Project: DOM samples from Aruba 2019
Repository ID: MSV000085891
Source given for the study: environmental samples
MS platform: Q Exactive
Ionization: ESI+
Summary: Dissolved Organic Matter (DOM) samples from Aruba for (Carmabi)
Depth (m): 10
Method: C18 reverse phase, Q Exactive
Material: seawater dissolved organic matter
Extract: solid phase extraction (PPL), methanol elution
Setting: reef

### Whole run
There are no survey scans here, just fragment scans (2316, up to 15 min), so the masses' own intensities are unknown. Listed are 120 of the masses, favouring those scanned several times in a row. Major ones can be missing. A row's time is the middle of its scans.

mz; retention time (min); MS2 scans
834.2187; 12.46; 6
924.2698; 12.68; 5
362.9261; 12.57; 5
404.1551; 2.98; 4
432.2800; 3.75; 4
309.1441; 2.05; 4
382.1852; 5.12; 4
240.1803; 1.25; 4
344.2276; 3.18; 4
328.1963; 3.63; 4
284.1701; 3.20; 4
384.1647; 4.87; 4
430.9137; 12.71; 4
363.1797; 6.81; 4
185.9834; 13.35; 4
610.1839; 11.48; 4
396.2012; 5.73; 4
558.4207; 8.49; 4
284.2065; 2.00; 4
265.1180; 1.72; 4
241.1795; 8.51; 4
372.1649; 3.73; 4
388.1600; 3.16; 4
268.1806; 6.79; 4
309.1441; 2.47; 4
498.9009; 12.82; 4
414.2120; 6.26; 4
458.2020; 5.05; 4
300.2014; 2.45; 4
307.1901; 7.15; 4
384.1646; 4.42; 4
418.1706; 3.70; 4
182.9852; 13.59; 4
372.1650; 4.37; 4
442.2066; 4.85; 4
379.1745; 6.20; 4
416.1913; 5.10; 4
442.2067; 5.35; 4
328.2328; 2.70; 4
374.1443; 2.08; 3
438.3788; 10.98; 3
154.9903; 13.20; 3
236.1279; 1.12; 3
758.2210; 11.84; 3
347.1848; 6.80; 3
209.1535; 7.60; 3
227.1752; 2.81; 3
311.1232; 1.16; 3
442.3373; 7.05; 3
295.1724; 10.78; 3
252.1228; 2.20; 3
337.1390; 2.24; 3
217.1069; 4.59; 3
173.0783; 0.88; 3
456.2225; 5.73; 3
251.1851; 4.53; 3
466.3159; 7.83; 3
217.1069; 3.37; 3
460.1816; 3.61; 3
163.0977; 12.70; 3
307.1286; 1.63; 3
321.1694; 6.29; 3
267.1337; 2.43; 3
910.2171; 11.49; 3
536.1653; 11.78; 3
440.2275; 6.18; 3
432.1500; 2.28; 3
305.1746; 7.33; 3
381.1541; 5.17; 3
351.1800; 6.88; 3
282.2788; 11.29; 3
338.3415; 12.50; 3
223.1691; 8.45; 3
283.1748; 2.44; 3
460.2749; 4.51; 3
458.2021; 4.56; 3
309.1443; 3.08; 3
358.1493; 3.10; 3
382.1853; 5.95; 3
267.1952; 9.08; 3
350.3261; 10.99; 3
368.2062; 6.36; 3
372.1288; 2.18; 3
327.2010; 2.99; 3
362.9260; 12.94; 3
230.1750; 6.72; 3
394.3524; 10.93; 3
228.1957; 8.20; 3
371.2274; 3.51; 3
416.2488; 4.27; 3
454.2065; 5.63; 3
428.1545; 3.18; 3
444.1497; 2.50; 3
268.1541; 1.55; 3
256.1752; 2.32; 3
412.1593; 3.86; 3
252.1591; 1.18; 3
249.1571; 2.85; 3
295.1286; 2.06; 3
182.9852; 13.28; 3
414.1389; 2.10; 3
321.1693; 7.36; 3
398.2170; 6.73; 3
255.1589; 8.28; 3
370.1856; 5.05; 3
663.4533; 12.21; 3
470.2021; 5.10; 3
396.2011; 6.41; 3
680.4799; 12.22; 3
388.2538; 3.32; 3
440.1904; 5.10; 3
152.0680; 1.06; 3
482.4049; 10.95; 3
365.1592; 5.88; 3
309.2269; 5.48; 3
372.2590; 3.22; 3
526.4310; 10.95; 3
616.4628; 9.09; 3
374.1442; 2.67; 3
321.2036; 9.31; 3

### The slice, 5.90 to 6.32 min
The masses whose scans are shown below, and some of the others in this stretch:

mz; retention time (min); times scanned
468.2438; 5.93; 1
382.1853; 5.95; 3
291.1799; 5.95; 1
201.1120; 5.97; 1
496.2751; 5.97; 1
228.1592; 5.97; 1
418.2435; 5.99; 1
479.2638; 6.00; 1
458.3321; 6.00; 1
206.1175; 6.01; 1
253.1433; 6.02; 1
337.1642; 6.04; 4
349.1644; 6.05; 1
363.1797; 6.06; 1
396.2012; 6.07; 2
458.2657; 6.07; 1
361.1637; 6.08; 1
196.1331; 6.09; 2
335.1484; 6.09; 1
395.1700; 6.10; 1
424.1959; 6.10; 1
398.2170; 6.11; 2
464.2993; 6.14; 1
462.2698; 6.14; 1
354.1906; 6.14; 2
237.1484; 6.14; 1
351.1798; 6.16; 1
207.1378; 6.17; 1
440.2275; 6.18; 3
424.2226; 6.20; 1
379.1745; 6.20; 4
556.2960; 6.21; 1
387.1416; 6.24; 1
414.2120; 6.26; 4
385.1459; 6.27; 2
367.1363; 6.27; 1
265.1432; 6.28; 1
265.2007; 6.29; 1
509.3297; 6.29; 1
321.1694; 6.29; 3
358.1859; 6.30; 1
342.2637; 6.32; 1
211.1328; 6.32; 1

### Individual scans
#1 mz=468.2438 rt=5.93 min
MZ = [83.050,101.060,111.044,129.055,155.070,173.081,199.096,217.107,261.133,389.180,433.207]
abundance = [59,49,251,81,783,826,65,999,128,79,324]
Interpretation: Ion C20H38NO11+, likely [M+NH4]+ of C20H34O11; structure open. Estimated probability 0.97.
Peak formulas, by exact mass:
433.207: C20H33O10+ (loss of H2O + NH3)
389.180: C18H29O9+
261.133: C12H21O6+
217.107: C10H17O5+
199.096: C10H15O4+
173.081: C8H13O4+
155.070: C8H11O3+
129.055: C6H9O3+
111.044: C6H7O2+
101.060: C5H9O2+
83.050: C5H7O+
Ranked candidates for C20H34O11 [M+NH4]+:
O=C(O)CCCCC(=O)OCCOCCOCCOCCOC(=O)CCCCC(=O)O (7%)
O=C(CCCCC(=O)OCCOCCOC(=O)CCCCC(=O)OCCO)OCCO (in silico) (5%)
other (88%)

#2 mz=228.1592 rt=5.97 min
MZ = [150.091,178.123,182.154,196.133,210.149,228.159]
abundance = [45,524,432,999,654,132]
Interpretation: The ion is C12H22NO3+. Estimated probability 1.00.
Peak formulas, by exact mass:
228.159: C12H22NO3+ precursor
210.149: C12H20NO2+ (loss of H2O)
196.133: C11H18NO2+ (loss of CH4O)
182.154: C11H20NO+ (loss of CH2O2)
178.123: C11H16NO+
150.091: C9H12NO+

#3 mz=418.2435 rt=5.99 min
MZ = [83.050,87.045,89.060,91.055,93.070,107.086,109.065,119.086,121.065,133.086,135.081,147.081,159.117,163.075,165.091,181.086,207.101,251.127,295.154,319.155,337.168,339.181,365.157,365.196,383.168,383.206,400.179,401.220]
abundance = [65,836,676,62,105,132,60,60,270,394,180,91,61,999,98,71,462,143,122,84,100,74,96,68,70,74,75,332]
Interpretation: Ion C20H36NO8+, likely [M+NH4]+ of C20H32O8; structure open. Estimated probability 0.93.
Peak formulas, by exact mass:
383.206: C20H31O7+ (loss of H2O + NH3)
365.196: C20H29O6+ (loss of 2 H2O + NH3)
339.181: C18H27O6+
319.155: C18H23O5+
207.101: C12H15O3+
181.086: C10H13O3+
165.091: C10H13O2+
163.075: C10H11O2+
159.117: C12H15+
147.081: C10H11O+
135.081: C9H11O+
133.086: C6H13O3+
121.065: C8H9O+
119.086: C9H11+
109.065: C7H9O+
107.086: C8H11+
93.070: C7H9+
91.055: C7H7+
89.060: C4H9O2+
87.045: C4H7O2+
83.050: C5H7O+

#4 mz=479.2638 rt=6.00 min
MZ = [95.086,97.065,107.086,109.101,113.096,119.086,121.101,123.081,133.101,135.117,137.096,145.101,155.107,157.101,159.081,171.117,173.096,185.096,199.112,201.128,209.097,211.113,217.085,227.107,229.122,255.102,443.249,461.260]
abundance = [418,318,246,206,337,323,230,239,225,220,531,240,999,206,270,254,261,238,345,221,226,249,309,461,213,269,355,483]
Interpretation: Ion C26H39O8+, likely [M+H]+ of C26H38O8; structure open. Estimated probability 0.84.
Peak formulas, by exact mass:
255.102: C16H15O3+
229.122: C15H17O2+
227.107: C15H15O2+
217.085: C13H13O3+
211.113: C15H15O+
209.097: C15H13O+
201.128: C14H17O+
199.112: C14H15O+
185.096: C13H13O+
173.096: C12H13O+
171.117: C13H15+
159.081: C11H11O+
157.101: C12H13+
155.107: C9H15O2+
145.101: C11H13+
137.096: C9H13O+
135.117: C10H15+
133.101: C10H13+
123.081: C8H11O+
121.101: C9H13+
119.086: C9H11+
113.096: C7H13O+
109.101: C8H13+
107.086: C8H11+
97.065: C6H9O+
95.086: C7H11+

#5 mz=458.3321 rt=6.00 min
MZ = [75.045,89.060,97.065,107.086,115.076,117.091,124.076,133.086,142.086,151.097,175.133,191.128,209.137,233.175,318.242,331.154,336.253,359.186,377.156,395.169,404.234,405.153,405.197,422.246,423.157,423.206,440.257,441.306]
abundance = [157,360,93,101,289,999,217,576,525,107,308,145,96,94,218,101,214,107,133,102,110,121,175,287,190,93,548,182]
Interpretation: The ion is C21H48NO9+. Estimated probability 0.97.
Peak formulas, by exact mass:
441.306: C21H45O9+ (loss of NH3)
233.175: C12H25O4+
191.128: C9H19O4+
175.133: C9H19O3+
151.097: C6H15O4+
133.086: C6H13O3+
117.091: C6H13O2+
115.076: C6H11O2+
107.086: C8H11+
97.065: C6H9O+
89.060: C4H9O2+
75.045: C3H7O2+

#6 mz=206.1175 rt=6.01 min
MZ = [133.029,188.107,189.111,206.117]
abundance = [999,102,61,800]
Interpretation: The ion is C12H16NO2+. Estimated probability 1.00.
Peak formulas, by exact mass:
206.117: C12H16NO2+ precursor
188.107: C12H14NO+ (loss of H2O)
133.029: C8H5O2+ (loss of C4H11N)
Ranked candidates for C12H15NO2 [M+H]+:
N,N-diethyl-4-formylbenzamide, CCN(CC)C(=O)c1ccc(C=O)cc1 (12%)
other (88%)

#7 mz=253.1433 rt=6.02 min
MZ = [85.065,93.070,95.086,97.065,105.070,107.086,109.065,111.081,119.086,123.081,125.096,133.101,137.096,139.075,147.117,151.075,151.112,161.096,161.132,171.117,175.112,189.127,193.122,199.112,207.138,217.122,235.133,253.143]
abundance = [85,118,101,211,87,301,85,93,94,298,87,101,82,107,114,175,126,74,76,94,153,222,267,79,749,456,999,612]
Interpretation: Ion C14H21O4+, likely [M+H]+ of C14H20O4; structure open. Estimated probability 0.97.
Peak formulas, by exact mass:
253.143: C14H21O4+ precursor
235.133: C14H19O3+ (loss of H2O)
217.122: C14H17O2+ (loss of 2 H2O)
207.138: C13H19O2+ (loss of CH2O2)
199.112: C14H15O+ (loss of 3 H2O)
193.122: C12H17O2+ (loss of C2H4O2)
189.127: C13H17O+ (loss of CH2O2 + H2O)
175.112: C12H15O+ (loss of C2H6O3)
171.117: C13H15+
161.132: C12H17+ (loss of C2H4O4)
161.096: C11H13O+ (loss of C3H8O3)
151.112: C10H15O+
151.075: C9H11O2+
147.117: C11H15+
139.075: C8H11O2+
137.096: C9H13O+
133.101: C10H13+
125.096: C8H13O+
123.081: C8H11O+
119.086: C9H11+
111.081: C7H11O+
109.065: C7H9O+
107.086: C8H11+
105.070: C8H9+
97.065: C6H9O+
95.086: C7H11+
93.070: C7H9+
85.065: C5H9O+

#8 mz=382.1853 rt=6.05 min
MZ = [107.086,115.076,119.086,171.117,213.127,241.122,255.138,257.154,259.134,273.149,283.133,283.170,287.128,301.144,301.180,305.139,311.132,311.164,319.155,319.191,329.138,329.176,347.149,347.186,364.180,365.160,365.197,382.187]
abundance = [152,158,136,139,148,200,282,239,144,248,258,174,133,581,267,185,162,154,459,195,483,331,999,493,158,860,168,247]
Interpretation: Ion C19H28NO7+, likely [M+NH4]+ of C19H24O7; structure open. Estimated probability 0.93.
Peak formulas, by exact mass:
382.187: C19H28NO7+ precursor
365.160: C19H25O7+ (loss of NH3)
347.149: C19H23O6+ (loss of H2O + NH3)
329.138: C19H21O5+ (loss of 2 H2O + NH3)
319.155: C18H23O5+ (loss of CH5NO2)
305.139: C17H21O5+ (loss of C2H7NO2)
301.144: C18H21O4+
287.128: C17H19O4+
283.133: C18H19O3+
273.149: C17H21O3+
259.134: C16H19O3+
257.154: C17H21O2+
255.138: C17H19O2+
241.122: C16H17O2+
213.127: C15H17O+
171.117: C13H15+
119.086: C9H11+
115.076: C6H11O2+
107.086: C8H11+

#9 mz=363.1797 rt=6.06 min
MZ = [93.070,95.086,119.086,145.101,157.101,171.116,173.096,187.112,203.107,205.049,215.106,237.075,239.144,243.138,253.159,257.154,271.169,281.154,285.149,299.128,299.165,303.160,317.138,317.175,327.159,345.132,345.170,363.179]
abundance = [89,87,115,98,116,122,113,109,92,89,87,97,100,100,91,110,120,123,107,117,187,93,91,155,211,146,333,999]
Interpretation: The ion is C20H27O6+. Estimated probability 1.00.
Peak formulas, by exact mass:
363.179: C20H27O6+ precursor
345.170: C20H25O5+ (loss of H2O)
327.159: C20H23O4+ (loss of 2 H2O)
317.175: C19H25O4+ (loss of CH2O2)
303.160: C18H23O4+ (loss of C2H4O2)
299.165: C19H23O3+ (loss of CH2O2 + H2O)
299.128: C18H19O4+
285.149: C18H21O3+ (loss of C2H6O3)
281.154: C19H21O2+
271.169: C18H23O2+ (loss of C2H4O4)
257.154: C17H21O2+
253.159: C18H21O+
243.138: C16H19O2+
239.144: C17H19O+
215.106: C14H15O2+
205.049: C11H9O4+
203.107: C13H15O2+
187.112: C13H15O+
173.096: C12H13O+
171.116: C13H15+
157.101: C12H13+
145.101: C11H13+
119.086: C9H11+
95.086: C7H11+
93.070: C7H9+

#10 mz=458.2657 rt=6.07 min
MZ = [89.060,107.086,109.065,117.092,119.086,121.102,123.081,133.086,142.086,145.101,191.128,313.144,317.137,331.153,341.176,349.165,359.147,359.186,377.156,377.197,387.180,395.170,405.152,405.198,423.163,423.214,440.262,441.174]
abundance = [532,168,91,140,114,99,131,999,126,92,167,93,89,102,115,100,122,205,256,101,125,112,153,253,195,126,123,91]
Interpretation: Fragments with one fitting formula: 145.101 C11H13+, 142.086 C7H12NO2+, 133.086 C6H13O3+, 123.081 C8H11O+, 121.102 C9H13+, 119.086 C9H11+, 117.092 C6H13O2+, 109.065 C7H9O+, 107.086 C8H11+, 89.060 C4H9O2+. Often a marker: 133.086 (polyethylene glycol unit), 89.060 (polyethylene glycol unit); isomers are possible. Ranked ion formulas (unconfirmed): C23H41NO6P+, score 0.27. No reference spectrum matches.

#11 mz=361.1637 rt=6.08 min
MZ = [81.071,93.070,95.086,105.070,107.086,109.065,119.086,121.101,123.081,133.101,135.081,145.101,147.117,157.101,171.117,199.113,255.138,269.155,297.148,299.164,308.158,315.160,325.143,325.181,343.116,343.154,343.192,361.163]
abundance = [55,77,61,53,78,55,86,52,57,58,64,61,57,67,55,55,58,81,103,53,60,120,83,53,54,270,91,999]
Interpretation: The ion is C20H25O6+. Estimated probability 1.00.
Peak formulas, by exact mass:
361.163: C20H25O6+ precursor
343.154: C20H23O5+ (loss of H2O)
325.143: C20H21O4+ (loss of 2 H2O)
315.160: C19H23O4+ (loss of CH2O2)
299.164: C19H23O3+ (loss of CH2O3)
297.148: C19H21O3+ (loss of CH2O2 + H2O)
255.138: C17H19O2+
199.113: C14H15O+
171.117: C13H15+
157.101: C12H13+
147.117: C11H15+
145.101: C11H13+
135.081: C9H11O+
133.101: C10H13+
123.081: C8H11O+
121.101: C9H13+
119.086: C9H11+
109.065: C7H9O+
107.086: C8H11+
105.070: C8H9+
95.086: C7H11+
93.070: C7H9+
81.071: C6H9+

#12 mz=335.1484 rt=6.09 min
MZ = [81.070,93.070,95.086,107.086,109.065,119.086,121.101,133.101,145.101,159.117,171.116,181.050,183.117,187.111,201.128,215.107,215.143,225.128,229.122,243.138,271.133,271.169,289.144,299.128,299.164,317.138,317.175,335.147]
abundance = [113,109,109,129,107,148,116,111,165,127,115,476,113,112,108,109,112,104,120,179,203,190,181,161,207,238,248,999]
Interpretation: Precursor loses H2O to 317.138, 2 H2O to 299.128, CH2O2 to 289.144, CH2O2 + H2O to 271.133. Fragments with one fitting formula: 159.117 C12H15+, 145.101 C11H13+, 133.101 C10H13+, 121.101 C9H13+, 119.086 C9H11+, 109.065 C7H9O+, 107.086 C8H11+, 95.086 C7H11+, 93.070 C7H9+. No formula scored well. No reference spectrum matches.

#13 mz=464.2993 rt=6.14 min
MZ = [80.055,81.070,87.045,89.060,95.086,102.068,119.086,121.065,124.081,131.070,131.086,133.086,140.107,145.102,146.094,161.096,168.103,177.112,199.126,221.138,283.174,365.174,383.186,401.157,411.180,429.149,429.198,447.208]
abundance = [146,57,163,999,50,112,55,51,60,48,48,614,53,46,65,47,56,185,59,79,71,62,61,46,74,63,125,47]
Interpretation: Fragments with one fitting formula: 140.107 C8H14NO+, 133.086 C6H13O3+, 121.065 C8H9O+, 119.086 C9H11+, 95.086 C7H11+, 89.060 C4H9O2+, 81.070 C6H9+. Often a marker: 133.086 (polyethylene glycol unit), 89.060 (polyethylene glycol unit); isomers are possible. Ranked ion formulas (unconfirmed): C26H42NO6+, score 0.15. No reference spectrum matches.

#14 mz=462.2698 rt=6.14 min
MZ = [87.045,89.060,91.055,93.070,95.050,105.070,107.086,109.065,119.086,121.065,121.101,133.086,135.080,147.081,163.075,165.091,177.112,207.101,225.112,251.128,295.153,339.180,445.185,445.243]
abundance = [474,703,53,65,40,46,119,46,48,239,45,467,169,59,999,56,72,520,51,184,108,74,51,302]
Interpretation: Ion C22H40NO9+, likely [M+NH4]+ of C22H36O9; structure open. Estimated probability 0.98.
Peak formulas, by exact mass:
445.243: C22H37O9+ (loss of NH3)
251.128: C14H19O4+
225.112: C12H17O4+
207.101: C12H15O3+
177.112: C8H17O4+
165.091: C10H13O2+
163.075: C10H11O2+
147.081: C10H11O+
135.080: C9H11O+
133.086: C6H13O3+
121.101: C9H13+
121.065: C8H9O+
119.086: C9H11+
109.065: C7H9O+
107.086: C8H11+
105.070: C8H9+
95.050: C6H7O+
93.070: C7H9+
91.055: C7H7+
89.060: C4H9O2+
87.045: C4H7O2+

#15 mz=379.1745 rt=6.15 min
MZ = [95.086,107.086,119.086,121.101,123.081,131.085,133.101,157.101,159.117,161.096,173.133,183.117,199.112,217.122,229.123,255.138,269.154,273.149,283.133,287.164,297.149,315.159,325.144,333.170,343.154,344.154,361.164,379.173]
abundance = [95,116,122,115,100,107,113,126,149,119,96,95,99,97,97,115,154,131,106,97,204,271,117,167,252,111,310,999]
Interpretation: The ion is C20H27O7+. Estimated probability 1.00.
Peak formulas, by exact mass:
379.173: C20H27O7+ precursor
361.164: C20H25O6+ (loss of H2O)
343.154: C20H23O5+ (loss of 2 H2O)
333.170: C19H25O5+ (loss of CH2O2)
325.144: C20H21O4+ (loss of 3 H2O)
315.159: C19H23O4+ (loss of CH2O2 + H2O)
297.149: C19H21O3+
287.164: C18H23O3+ (loss of C2H4O4)
283.133: C18H19O3+
273.149: C17H21O3+
269.154: C18H21O2+
255.138: C17H19O2+
229.123: C15H17O2+
217.122: C14H17O2+
199.112: C14H15O+
183.117: C14H15+
173.133: C13H17+
161.096: C11H13O+
159.117: C12H15+
157.101: C12H13+
133.101: C10H13+
131.085: C10H11+
123.081: C8H11O+
121.101: C9H13+
119.086: C9H11+
107.086: C8H11+
95.086: C7H11+

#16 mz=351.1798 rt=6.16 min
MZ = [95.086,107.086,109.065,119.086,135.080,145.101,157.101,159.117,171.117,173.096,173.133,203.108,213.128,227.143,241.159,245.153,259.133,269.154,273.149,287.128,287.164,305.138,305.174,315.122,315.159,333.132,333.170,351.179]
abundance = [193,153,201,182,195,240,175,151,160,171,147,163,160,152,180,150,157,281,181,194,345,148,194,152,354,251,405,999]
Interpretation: The ion is C19H27O6+. Estimated probability 1.00.
Peak formulas, by exact mass:
351.179: C19H27O6+ precursor
333.170: C19H25O5+ (loss of H2O)
315.159: C19H23O4+ (loss of 2 H2O)
305.174: C18H25O4+ (loss of CH2O2)
287.164: C18H23O3+ (loss of CH2O2 + H2O)
287.128: C17H19O4+
273.149: C17H21O3+ (loss of C2H6O3)
269.154: C18H21O2+
259.133: C16H19O3+ (loss of C3H8O3)
245.153: C16H21O2+
241.159: C17H21O+
227.143: C16H19O+
213.128: C15H17O+
203.108: C13H15O2+
173.133: C13H17+
173.096: C12H13O+
171.117: C13H15+
159.117: C12H15+
157.101: C12H13+
145.101: C11H13+
135.080: C9H11O+
119.086: C9H11+
109.065: C7H9O+
107.086: C8H11+
95.086: C7H11+

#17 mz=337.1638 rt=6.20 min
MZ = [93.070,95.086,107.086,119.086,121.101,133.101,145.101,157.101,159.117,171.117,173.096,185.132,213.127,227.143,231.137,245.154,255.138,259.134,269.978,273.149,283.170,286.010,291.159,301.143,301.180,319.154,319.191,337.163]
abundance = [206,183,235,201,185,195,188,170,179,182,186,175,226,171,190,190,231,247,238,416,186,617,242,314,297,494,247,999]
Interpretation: Ion C18H25O6+, likely [M+H]+ of C18H24O6; structure open. Estimated probability 0.95.
Peak formulas, by exact mass:
337.163: C18H25O6+ precursor
319.154: C18H23O5+ (loss of H2O)
301.143: C18H21O4+ (loss of 2 H2O)
291.159: C17H23O4+ (loss of CH2O2)
273.149: C17H21O3+ (loss of CH2O2 + H2O)
259.134: C16H19O3+ (loss of C2H6O3)
255.138: C17H19O2+
245.154: C16H21O2+ (loss of C2H4O4)
231.137: C15H19O2+
227.143: C16H19O+
213.127: C15H17O+
185.132: C14H17+
173.096: C12H13O+
171.117: C13H15+
159.117: C12H15+
157.101: C12H13+
145.101: C11H13+
133.101: C10H13+
121.101: C9H13+
119.086: C9H11+
107.086: C8H11+
95.086: C7H11+
93.070: C7H9+

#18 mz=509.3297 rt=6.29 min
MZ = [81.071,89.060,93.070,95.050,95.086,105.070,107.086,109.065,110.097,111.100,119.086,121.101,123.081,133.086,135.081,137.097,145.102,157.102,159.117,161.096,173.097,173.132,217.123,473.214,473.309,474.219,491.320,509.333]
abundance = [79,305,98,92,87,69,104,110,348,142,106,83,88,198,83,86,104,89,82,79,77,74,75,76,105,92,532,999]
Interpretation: Best ion formula, uncertain: C28H46NO7+. What was isolated is the M+1 isotope of that ion. Estimated probability 0.74.

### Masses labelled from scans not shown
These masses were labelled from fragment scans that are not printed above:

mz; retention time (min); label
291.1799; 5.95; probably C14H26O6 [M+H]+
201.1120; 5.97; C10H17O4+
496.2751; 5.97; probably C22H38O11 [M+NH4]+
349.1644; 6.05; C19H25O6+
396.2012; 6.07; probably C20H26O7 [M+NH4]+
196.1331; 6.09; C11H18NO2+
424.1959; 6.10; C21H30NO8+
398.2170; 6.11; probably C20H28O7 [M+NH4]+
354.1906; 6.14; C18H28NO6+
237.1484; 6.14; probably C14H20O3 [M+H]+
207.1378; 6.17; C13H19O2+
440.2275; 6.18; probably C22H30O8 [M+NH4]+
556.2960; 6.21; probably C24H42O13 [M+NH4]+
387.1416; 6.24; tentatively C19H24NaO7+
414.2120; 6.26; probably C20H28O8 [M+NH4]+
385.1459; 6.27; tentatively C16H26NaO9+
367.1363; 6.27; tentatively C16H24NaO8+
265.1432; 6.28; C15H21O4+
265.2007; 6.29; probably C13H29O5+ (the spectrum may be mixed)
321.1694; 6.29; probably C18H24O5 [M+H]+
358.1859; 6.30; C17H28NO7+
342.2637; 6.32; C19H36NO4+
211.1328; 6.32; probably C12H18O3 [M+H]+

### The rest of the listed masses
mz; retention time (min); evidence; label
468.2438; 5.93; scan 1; probably C20H34O11 [M+NH4]+
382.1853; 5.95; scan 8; probably C19H24O7 [M+NH4]+
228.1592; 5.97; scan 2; C12H22NO3+
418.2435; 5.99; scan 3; probably C20H32O8 [M+NH4]+
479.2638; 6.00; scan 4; probably C26H38O8 [M+H]+
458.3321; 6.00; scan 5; C21H48NO9+
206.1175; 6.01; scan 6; C12H16NO2+
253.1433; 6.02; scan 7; probably C14H20O4 [M+H]+
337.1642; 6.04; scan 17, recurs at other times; probably C18H24O6 [M+H]+ (perhaps background, or a peak's tail)
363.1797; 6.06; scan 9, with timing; probably [M+H-H2O]+ of the molecule that gives 398.2170 (C20H28O7)
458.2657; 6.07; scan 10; unlabelled
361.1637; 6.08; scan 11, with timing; probably [M+H-H2O]+ of the molecule that gives 396.2012 (C20H26O7)
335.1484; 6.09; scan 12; unlabelled
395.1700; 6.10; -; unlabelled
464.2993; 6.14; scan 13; unlabelled
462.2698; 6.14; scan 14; probably C22H36O9 [M+NH4]+
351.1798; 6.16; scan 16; C19H27O6+
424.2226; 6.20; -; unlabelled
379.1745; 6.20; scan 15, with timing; probably [M+H-H2O]+ of the molecule that gives 414.2120 (C20H28O8)
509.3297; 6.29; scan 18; perhaps an isotope peak of C28H46NO7+

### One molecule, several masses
- At 6.07 min, 2 masses probably come from one molecule, C20H26O7: 396.2012 [M+NH4]+ and 361.1637 [M+H-H2O]+.
- At 6.11 min, 2 masses probably come from one molecule, C20H28O7: 398.2170 [M+NH4]+ and 363.1797 [M+H-H2O]+.
- At 6.26 min, 2 masses probably come from one molecule, C20H28O8: 414.2120 [M+NH4]+ and 379.1745 [M+H-H2O]+.